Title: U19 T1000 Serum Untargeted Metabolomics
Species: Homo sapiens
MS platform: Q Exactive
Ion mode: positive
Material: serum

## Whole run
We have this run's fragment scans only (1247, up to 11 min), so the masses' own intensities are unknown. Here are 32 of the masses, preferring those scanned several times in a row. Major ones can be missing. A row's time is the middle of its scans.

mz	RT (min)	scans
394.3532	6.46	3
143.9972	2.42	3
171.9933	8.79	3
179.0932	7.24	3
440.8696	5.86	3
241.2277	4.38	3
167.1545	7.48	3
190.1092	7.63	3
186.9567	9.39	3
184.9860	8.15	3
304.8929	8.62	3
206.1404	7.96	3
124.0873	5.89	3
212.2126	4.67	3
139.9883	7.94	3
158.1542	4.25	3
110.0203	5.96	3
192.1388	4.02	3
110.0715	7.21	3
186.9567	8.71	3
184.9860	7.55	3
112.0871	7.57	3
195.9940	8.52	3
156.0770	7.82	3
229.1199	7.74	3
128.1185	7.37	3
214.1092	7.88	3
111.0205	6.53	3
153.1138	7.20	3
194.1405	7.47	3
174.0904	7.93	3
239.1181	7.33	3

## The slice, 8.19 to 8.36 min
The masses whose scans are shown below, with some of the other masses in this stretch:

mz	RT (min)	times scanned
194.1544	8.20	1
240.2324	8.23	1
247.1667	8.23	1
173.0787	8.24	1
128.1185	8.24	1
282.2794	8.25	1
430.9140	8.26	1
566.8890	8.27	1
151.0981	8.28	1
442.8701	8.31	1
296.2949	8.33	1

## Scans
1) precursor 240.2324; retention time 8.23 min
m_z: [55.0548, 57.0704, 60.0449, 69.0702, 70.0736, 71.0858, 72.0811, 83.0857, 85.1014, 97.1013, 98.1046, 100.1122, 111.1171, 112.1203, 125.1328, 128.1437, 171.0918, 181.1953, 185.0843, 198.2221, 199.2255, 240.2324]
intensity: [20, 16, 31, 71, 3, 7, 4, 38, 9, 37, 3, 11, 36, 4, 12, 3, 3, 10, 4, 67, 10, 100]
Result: The ion is C15H30NO+.

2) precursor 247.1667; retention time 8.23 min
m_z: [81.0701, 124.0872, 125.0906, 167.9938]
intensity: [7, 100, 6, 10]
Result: Assigned product ions: 124.0872 C6H10N3+, 81.0701 C6H9+. The ion is C12H19N6+.

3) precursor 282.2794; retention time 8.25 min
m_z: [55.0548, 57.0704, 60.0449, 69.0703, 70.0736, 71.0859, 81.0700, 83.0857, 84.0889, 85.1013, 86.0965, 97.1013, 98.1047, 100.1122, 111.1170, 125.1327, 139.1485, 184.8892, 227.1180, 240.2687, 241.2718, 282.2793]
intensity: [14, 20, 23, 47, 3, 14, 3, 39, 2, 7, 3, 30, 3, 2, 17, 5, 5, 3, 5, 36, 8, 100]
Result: The ion is C18H36NO+.
Chance of each structure: N-[(E)-hexadec-2-enyl]acetamide, CCCCCCCCCCCCCC=CCNC(C)=O as [M+H]+, p=44%; N-[(2S,3R)-3-hydroxyhexadecan-2-yl]acetamide, CCCCCCCCCCCCCC(O)C(C)NC(C)=O as [M+H-H2O]+, p=8%; none of these, p=48%

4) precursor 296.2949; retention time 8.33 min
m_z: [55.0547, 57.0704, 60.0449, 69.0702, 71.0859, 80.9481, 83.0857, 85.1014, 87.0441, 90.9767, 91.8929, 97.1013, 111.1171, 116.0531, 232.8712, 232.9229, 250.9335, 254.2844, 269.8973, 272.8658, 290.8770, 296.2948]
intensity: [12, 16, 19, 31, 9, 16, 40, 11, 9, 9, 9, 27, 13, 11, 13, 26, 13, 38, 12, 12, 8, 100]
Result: The ion is C19H38NO+.

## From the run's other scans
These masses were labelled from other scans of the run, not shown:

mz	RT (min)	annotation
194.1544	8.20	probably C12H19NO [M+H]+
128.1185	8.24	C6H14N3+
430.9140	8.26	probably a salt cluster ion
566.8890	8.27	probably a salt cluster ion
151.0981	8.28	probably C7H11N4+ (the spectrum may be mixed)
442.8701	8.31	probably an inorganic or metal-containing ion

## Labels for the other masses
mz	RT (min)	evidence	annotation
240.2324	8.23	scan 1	C15H30NO+
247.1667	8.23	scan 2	C12H19N6+
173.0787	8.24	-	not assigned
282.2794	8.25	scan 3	C18H36NO+
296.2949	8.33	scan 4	C19H38NO+